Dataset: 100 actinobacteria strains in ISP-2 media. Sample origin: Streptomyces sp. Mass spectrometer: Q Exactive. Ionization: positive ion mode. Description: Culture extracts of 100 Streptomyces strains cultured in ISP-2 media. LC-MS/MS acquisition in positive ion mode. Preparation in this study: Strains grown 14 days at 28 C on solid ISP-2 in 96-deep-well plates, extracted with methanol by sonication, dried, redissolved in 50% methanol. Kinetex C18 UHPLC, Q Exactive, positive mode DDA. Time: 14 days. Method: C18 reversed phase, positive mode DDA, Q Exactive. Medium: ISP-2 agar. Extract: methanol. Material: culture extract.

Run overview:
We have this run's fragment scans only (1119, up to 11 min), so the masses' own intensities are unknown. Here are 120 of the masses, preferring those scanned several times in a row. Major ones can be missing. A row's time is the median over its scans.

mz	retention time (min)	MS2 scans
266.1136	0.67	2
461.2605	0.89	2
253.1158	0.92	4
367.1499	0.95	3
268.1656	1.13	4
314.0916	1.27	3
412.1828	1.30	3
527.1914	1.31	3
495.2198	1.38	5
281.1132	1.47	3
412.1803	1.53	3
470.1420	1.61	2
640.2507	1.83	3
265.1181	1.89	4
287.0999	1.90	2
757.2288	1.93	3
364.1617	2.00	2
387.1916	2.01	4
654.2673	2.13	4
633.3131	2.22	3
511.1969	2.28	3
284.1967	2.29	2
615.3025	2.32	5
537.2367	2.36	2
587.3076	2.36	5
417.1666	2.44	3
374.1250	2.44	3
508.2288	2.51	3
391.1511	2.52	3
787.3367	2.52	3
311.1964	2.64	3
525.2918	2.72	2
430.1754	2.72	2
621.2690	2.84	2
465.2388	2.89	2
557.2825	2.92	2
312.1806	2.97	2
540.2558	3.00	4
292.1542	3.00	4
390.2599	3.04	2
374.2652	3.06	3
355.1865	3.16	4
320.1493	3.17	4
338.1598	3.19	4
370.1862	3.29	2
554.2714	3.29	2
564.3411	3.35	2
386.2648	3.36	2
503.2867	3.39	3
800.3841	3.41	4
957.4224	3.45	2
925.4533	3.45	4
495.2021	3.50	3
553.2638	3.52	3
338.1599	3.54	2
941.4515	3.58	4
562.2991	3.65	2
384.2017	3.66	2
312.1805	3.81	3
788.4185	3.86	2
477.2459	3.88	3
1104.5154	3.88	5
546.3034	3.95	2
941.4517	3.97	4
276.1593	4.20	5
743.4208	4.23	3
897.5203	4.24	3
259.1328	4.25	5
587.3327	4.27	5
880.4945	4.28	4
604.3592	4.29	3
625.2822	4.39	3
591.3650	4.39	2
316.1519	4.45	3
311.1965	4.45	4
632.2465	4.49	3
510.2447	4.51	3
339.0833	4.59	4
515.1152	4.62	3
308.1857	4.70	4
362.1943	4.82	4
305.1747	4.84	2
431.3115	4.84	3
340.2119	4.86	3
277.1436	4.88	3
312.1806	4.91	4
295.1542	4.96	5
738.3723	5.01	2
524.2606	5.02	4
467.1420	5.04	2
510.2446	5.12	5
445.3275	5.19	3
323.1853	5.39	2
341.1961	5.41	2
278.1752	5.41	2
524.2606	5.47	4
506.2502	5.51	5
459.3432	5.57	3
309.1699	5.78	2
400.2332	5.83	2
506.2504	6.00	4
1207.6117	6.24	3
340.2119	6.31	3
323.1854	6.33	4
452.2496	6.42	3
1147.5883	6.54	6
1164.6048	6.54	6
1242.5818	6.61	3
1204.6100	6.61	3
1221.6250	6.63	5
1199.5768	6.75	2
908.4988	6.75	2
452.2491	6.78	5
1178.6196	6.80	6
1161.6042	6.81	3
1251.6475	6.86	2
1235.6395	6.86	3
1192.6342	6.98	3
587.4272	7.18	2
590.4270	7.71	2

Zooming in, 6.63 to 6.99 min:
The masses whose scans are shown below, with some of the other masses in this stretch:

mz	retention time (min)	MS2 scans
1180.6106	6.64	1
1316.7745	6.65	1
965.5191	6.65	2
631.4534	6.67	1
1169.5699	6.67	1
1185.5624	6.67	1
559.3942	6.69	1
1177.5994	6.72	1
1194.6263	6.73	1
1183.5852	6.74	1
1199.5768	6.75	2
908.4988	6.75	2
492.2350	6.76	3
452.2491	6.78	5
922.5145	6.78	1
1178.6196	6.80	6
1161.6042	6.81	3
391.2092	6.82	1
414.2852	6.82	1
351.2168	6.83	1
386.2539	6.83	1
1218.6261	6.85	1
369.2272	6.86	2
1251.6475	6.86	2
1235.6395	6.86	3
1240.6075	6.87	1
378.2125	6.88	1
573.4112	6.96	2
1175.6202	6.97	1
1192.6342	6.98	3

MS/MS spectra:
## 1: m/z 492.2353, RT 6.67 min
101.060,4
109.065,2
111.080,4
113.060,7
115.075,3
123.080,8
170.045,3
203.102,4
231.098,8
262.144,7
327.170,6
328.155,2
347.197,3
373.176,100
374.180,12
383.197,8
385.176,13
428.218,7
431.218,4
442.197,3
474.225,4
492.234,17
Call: Ion C24H34N3O8+, likely [M+H]+ of C24H33N3O8; structure open. (p = 0.88). Likely class: Carboxylic acids and derivatives.
Assigned peaks: 111.080 C7H11O+ | 113.060 C6H9O2+ | 123.080 C8H11O+ | 203.102 C8H15N2O4+ | 231.098 C9H15N2O5+ | 262.144 C15H20NO3+ | 327.170 C19H23N2O3+ | 373.176 C20H25N2O5+ | 383.197 C22H27N2O4+ | 385.176 C21H25N2O5+ | 428.218 C23H30N3O5+ | 492.234 precursor

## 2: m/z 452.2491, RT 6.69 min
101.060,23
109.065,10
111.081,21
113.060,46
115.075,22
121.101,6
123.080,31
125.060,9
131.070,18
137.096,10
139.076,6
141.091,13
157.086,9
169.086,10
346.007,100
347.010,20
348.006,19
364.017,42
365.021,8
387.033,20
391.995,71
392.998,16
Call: By mass alone: 157.086 C8H13O3+, 137.096 C9H13O+, 131.070 C6H11O3+, 123.080 C8H11O+, 121.101 C9H13+, 115.075 C6H11O2+, 113.060 C6H9O2+, 111.081 C7H11O+, 109.065 C7H9O+, 101.060 C5H9O2+. Formula: undetermined. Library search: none.

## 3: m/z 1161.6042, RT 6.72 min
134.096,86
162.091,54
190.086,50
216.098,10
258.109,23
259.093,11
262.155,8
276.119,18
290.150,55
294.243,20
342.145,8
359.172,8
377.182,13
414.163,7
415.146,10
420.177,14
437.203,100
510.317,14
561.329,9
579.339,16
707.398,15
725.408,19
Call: By mass alone: 134.096 C9H12N+. Formula: undetermined. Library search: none.

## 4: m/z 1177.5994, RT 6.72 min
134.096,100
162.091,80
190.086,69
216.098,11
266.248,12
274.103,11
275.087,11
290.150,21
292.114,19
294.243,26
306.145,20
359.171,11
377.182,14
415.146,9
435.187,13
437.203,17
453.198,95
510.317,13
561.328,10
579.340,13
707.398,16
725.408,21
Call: Tentatively Lipopeptin A, CCC(C)CCCCCCCCCCC(=O)NC1C(=O)NC(CC(=O)O)C(=O)NC(CO)C(=O)NC(CO)C(=O)N(C)C(CC(N)=O)C(=O)N(C)C(Cc2ccccc2)C(=O)NC(C(O)CC(N)=O)C(=O)NC(CCC(=O)O)C(=O)OC1C or a related isomer (C54H84N10O19, [M+H]+). (p = 0.52).
Assigned peaks: 134.096 C9H12N+ | 162.091 C10H12NO+ | 190.086 C11H12NO2+ | 216.098 C8H14N3O4+ | 266.248 C17H32NO+ | 290.150 C15H20N3O3+ | 294.243 C18H32NO2+
Chance of each structure for C54H84N10O19 [M+H]+: Lipopeptin A, CCC(C)CCCCCCCCCCC(=O)NC1C(=O)NC(CC(=O)O)C(=O)NC(CO)C(=O)NC(CO)C(=O)N(C)C(CC(N)=O)C(=O)N(C)C(Cc2ccccc2)C(=O)NC(C(O)CC(N)=O)C(=O)NC(CCC(=O)O)C(=O)OC1C: 0.16 | other: 0.84

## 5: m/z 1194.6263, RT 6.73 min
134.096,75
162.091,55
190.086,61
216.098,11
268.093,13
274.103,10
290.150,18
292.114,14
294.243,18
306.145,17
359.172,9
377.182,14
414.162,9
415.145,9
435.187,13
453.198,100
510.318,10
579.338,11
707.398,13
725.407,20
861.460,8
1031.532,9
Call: Comes out with scan 4, and the two masses fit one molecule, C54H84N10O19, as [M+H]+ there and [M+NH4]+ here. Going by this scan only: Tentative composition C57H96NO25+. (p = 0.54).
Assigned peaks: 134.096 C9H12N+ | 162.091 C10H12NO+ | 190.086 C11H12NO2+ | 268.093 C13H16O6+• | 290.150 C17H22O4+• | 294.243 C18H32NO2+ | 306.145 C17H22O5+• | 359.172 C17H27O8+ | 377.182 C17H29O9+ | 414.162 C15H28NO12+ | 415.145 C15H27O13+ | 435.187 C19H31O11+ | 453.198 C19H33O12+ | 707.398 C38H59O12+ | 725.407 C38H61O13+ | 1031.532 C47H83O24+

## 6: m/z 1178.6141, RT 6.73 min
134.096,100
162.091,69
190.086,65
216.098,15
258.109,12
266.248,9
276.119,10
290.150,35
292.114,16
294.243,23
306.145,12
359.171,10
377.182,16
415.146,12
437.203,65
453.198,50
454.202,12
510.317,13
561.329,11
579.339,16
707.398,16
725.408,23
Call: By mass alone: 134.096 C9H12N+. Formula: undetermined. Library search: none.

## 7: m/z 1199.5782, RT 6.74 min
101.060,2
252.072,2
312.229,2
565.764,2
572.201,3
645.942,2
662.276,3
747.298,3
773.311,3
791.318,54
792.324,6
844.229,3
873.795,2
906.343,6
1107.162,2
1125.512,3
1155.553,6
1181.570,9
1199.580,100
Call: Comes out with scan 4, and together they fit one molecule, C54H84N10O19, as [M+H]+ there and [M+Na]+ here. Tentatively Lipopeptin A, CCC(C)CCCCCCCCCCC(=O)NC1C(=O)NC(CC(=O)O)C(=O)NC(CO)C(=O)NC(CO)C(=O)N(C)C(CC(N)=O)C(=O)N(C)C(Cc2ccccc2)C(=O)NC(C(O)CC(N)=O)C(=O)NC(CCC(=O)O)C(=O)OC1C or a related isomer (C54H84N10O19, [M+Na]+). (p = 0.51). Likely class: Peptidomimetics. Another ion of the same compound would help confirm this.
Assigned peaks: 101.060 C5H9O2+ | 844.229 C33H39N7NaO18+ | 1125.512 C50H74N10NaO18+ | 1181.570 C54H82N10NaO18+ | 1199.580 precursor

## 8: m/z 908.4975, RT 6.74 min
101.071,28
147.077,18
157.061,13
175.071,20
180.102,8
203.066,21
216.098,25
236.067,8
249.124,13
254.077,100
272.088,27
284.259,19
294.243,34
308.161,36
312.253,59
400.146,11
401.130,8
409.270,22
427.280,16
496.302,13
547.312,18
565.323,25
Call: Tentative composition C42H81NNaO14P2+. Another ion of the same compound would help confirm this. (p = 0.54).
Assigned peaks: 180.102 C10H14NO2+ | 236.067 C6H16NNaO5P+ | 249.124 C9H23NaO4P+ | 254.077 C6H18NNaO6P+ | 284.259 C17H34NO2+ | 294.243 C18H32NO2+ | 312.253 C18H34NO3+ | 547.312 C27H47O11+

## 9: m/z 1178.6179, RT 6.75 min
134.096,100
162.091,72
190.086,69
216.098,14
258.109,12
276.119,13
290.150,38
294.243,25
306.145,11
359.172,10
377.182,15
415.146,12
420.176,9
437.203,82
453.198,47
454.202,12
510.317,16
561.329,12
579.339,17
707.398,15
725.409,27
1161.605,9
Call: By mass alone: 134.096 C9H12N+. Formula: undetermined. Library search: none.

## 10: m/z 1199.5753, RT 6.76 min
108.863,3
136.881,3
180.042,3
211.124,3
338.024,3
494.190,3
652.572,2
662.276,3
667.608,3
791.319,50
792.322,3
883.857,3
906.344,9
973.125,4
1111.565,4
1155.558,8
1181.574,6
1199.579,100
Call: Elutes with scan 4, and together they fit one molecule, C54H84N10O19, as [M+H]+ there and [M+Na]+ here. The ion is then C54H84N10NaO19+.
Assigned peaks: 180.042 C10H7NNaO+ | 1181.574 C54H82N10NaO18+ | 1199.579 precursor

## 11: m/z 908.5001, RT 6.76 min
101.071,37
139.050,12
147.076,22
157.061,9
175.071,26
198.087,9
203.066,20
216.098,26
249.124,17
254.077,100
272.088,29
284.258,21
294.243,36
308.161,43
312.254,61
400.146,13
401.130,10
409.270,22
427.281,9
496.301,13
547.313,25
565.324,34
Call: Tentative composition C42H81NNaO14P2+. Another ion of the same compound would help confirm this. (p = 0.65).
Assigned peaks: 249.124 C9H23NaO4P+ | 254.077 C6H18NNaO6P+ | 284.258 C17H34NO2+ | 294.243 C18H32NO2+ | 312.254 C18H34NO3+ | 547.313 C27H47O11+

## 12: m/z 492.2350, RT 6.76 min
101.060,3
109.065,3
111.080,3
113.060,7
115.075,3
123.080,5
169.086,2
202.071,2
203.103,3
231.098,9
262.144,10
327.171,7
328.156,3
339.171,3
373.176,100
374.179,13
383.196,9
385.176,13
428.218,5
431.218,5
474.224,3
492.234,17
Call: Ion C24H34N3O8+, likely [M+H]+ of C24H33N3O8; structure open. (p = 0.88). Likely class: Carboxylic acids and derivatives.
Assigned peaks: 113.060 C6H9O2+ | 123.080 C8H11O+ | 231.098 C9H15N2O5+ | 262.144 C15H20NO3+ | 327.171 C19H23N2O3+ | 373.176 C20H25N2O5+ | 383.196 C22H27N2O4+ | 385.176 C21H25N2O5+ | 428.218 C23H30N3O5+ | 431.218 C23H31N2O6+ | 492.234 precursor

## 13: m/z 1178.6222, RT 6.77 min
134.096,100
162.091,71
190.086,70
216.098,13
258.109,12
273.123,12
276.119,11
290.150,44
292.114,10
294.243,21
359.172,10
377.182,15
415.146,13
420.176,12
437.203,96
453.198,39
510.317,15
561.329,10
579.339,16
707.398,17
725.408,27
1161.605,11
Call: By mass alone: 134.096 C9H12N+. Formula: undetermined. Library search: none.

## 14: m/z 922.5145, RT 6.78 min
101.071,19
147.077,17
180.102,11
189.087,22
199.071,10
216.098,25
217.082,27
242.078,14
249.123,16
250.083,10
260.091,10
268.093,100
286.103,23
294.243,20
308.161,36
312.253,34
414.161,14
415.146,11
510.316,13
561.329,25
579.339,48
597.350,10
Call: By mass alone: 147.077 C5H11N2O3+, 101.071 C4H9N2O+. Formula: undetermined. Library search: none.

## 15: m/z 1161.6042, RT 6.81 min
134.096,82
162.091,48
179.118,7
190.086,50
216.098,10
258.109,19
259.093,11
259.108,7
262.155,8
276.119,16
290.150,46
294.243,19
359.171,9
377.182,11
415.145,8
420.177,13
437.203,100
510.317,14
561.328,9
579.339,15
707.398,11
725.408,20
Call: By mass alone: 134.096 C9H12N+. Formula: undetermined. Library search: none.

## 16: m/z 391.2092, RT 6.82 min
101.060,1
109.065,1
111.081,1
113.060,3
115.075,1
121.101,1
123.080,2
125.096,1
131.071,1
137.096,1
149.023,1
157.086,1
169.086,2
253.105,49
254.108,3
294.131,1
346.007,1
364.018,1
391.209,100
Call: Tentative composition C20H32NaO6+. (p = 0.68).
Assigned peaks: 113.060 C6H9O2+ | 253.105 C11H18NaO5+ | 391.209 precursor

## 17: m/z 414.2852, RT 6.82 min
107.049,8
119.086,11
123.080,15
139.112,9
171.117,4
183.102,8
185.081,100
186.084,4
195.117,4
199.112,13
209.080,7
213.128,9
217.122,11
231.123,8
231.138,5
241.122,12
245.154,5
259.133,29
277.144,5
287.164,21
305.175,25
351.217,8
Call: Tentative composition C22H40NO6+. (p = 0.54).
Assigned peaks: 107.049 C7H7O+ | 119.086 C9H11+ | 123.080 C8H11O+ | 139.112 C9H15O+ | 171.117 C13H15+ | 183.102 C10H15O3+ | 185.081 C9H13O4+ | 195.117 C15H15+ | 199.112 C14H15O+ | 209.080 C11H13O4+ | 213.128 C15H17O+ | 217.122 C14H17O2+ | 231.123 C11H19O5+ | 351.217 C20H31O5+

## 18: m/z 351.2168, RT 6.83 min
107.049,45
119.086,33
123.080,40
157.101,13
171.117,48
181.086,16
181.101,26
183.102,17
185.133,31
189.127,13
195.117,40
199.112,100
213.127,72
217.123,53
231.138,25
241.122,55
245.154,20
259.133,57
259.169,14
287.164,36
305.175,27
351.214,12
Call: Tentative composition C20H31O5+. (p = 0.89).
Assigned peaks: 107.049 C7H7O+ | 119.086 C9H11+ | 123.080 C8H11O+ | 157.101 C12H13+ | 171.117 C13H15+ | 181.086 C10H13O3+ | 181.101 C14H13+ | 183.102 C10H15O3+ | 185.133 C14H17+ | 189.127 C13H17O+ | 217.123 C14H17O2+ | 231.138 C15H19O2+ | 245.154 C16H21O2+ | 259.169 C17H23O2+ | 287.164 C18H23O3+ | 305.175 C18H25O4+ | 351.214 precursor

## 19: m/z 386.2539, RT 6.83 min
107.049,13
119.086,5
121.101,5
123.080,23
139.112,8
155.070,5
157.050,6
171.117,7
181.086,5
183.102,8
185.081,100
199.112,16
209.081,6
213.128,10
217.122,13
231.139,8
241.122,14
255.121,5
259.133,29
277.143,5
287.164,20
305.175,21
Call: Ion C20H36NO6+, likely [M+NH4]+ of C20H32O6; structure open. (p = 0.82).
Assigned peaks: 107.049 C7H7O+ | 119.086 C9H11+ | 121.101 C9H13+ | 123.080 C8H11O+ | 139.112 C9H15O+ | 155.070 C8H11O3+ | 157.050 C7H9O4+ | 171.117 C13H15+ | 181.086 C10H13O3+ | 183.102 C10H15O3+ | 185.081 C9H13O4+ | 199.112 C14H15O+ | 209.081 C11H13O4+ | 287.164 C18H23O3+ | 305.175 C18H25O4+

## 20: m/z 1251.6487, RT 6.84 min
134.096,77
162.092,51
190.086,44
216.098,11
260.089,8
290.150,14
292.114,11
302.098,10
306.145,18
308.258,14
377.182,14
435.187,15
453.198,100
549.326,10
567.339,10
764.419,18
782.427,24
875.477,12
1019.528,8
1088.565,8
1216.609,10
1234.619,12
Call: Precursor loses NH3 to 1234.619, H2O + NH3 to 1216.609. By mass alone: 134.096 C9H12N+. Formula: undetermined. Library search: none.

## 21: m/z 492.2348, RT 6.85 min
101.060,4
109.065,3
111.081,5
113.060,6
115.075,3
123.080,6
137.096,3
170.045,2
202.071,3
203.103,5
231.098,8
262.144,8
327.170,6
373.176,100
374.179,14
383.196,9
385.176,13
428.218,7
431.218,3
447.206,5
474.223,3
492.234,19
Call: Ion C24H34N3O8+, likely [M+H]+ of C24H33N3O8; structure open. (p = 0.88). Likely class: Carboxylic acids and derivatives.
Assigned peaks: 111.081 C7H11O+ | 113.060 C6H9O2+ | 123.080 C8H11O+ | 203.103 C8H15N2O4+ | 231.098 C9H15N2O5+ | 262.144 C15H20NO3+ | 327.170 C19H23N2O3+ | 373.176 C20H25N2O5+ | 383.196 C22H27N2O4+ | 385.176 C21H25N2O5+ | 428.218 C23H30N3O5+ | 492.234 precursor

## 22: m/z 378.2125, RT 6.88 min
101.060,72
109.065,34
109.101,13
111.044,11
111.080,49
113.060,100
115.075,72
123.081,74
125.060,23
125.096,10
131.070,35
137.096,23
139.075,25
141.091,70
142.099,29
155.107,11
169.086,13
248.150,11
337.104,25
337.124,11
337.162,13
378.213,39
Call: Tentative composition C17H32NO8+. (p = 0.58).
Assigned peaks: 101.060 C5H9O2+ | 109.065 C7H9O+ | 109.101 C8H13+ | 111.044 C6H7O2+ | 111.080 C7H11O+ | 113.060 C6H9O2+ | 115.075 C6H11O2+ | 123.081 C8H11O+ | 125.060 C7H9O2+ | 125.096 C8H13O+ | 131.070 C6H11O3+ | 137.096 C9H13O+ | 139.075 C8H11O2+ | 141.091 C8H13O2+ | 155.107 C9H15O2+ | 169.086 C9H13O3+ | 248.150 C11H22NO5+ | 378.213 precursor

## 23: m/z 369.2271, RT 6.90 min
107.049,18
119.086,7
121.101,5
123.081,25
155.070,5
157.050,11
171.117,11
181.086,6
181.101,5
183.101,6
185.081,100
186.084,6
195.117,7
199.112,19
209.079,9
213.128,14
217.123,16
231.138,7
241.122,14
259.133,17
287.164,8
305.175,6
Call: Appears at about the same time as scan 19, and the two masses fit one molecule, C20H32O6, as [M+NH4]+ there and [M+H]+ here. So this ion is probably C20H33O6+.
Assigned peaks: 107.049 C7H7O+ | 119.086 C9H11+ | 121.101 C9H13+ | 123.081 C8H11O+ | 155.070 C8H11O3+ | 157.050 C7H9O4+ | 171.117 C13H15+ | 181.086 C10H13O3+ | 181.101 C14H13+ | 183.101 C10H15O3+ | 185.081 C9H13O4+ | 195.117 C15H15+ | 199.112 C14H15O+ | 287.164 C18H23O3+ | 305.175 C18H25O4+

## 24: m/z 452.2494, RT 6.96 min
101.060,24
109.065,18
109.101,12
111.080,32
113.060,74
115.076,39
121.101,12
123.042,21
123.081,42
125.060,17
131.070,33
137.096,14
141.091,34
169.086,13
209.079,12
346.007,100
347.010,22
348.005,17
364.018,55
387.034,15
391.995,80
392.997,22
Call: By mass alone: 123.081 C8H11O+, 121.101 C9H13+, 115.076 C6H11O2+, 113.060 C6H9O2+, 111.080 C7H11O+, 109.101 C8H13+, 101.060 C5H9O2+. Formula: undetermined. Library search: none.

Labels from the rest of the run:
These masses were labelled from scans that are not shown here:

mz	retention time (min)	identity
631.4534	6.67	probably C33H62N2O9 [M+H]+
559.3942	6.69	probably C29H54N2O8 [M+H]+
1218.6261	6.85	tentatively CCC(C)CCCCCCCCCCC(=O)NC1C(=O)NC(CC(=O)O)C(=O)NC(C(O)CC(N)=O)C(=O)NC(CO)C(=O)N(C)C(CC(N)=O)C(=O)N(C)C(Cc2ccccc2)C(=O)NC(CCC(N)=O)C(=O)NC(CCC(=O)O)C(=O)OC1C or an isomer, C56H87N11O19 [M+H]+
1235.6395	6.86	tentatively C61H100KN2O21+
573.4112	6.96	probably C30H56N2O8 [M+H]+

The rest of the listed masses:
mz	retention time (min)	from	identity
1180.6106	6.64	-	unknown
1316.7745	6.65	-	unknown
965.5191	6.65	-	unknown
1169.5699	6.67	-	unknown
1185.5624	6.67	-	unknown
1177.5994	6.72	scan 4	tentatively Lipopeptin A or an isomer, C54H84N10O19 [M+H]+
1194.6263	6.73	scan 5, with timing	tentatively C57H96NO25+, though it may just be [M+NH4]+ of the molecule that gives 1177.5994 (tentatively Lipopeptin A or an isomer)
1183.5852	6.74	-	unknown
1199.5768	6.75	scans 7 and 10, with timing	probably [M+Na]+ of the molecule that gives 1177.5994 (tentatively Lipopeptin A or an isomer)
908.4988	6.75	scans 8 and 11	tentatively C42H81NNaO14P2+
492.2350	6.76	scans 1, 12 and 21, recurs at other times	probably C24H33N3O8 [M+H]+ (perhaps background, or a peak's tail)
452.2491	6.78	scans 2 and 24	unknown
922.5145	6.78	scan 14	unknown
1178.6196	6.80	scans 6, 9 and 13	unknown
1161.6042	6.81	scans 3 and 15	unknown
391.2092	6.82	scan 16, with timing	probably [M+Na]+ of the molecule that gives 386.2539 (C20H32O6)
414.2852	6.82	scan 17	tentatively C22H40NO6+
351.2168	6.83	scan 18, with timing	probably [M+H-H2O]+ of the molecule that gives 386.2539 (C20H32O6)
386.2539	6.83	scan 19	probably C20H32O6 [M+NH4]+
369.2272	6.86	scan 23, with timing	probably [M+H]+ of the molecule that gives 386.2539 (C20H32O6)
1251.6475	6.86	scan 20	unknown
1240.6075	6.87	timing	probably [M+Na]+ of the molecule that gives 1218.6261 (C56H87N11O19)
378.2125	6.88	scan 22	tentatively C17H32NO8+
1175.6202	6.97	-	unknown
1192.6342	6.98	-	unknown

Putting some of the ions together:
- At 6.72 min, 2 masses probably come from one molecule, tentatively Lipopeptin A or an isomer (C54H84N10O19): 1177.5994 [M+H]+ and 1199.5768 [M+Na]+.
- At 6.83 min, 4 masses probably come from one molecule, C20H32O6: 386.2539 [M+NH4]+, 369.2272 [M+H]+, 391.2092 [M+Na]+ and 351.2168 [M+H-H2O]+.
- At 6.85 min, 2 masses probably come from one molecule, tentatively CCC(C)CCCCCCCCCCC(=O)NC1C(=O)NC(CC(=O)O)C(=O)NC(C(O)CC(N)=O)C(=O)NC(CO)C(=O)N(C)C(CC(N)=O)C(=O)N(C)C(Cc2ccccc2)C(=O)NC(CCC(N)=O)C(=O)NC(CCC(=O)O)C(=O)OC1C or an isomer (C56H87N11O19): 1218.6261 [M+H]+ and 1240.6075 [M+Na]+.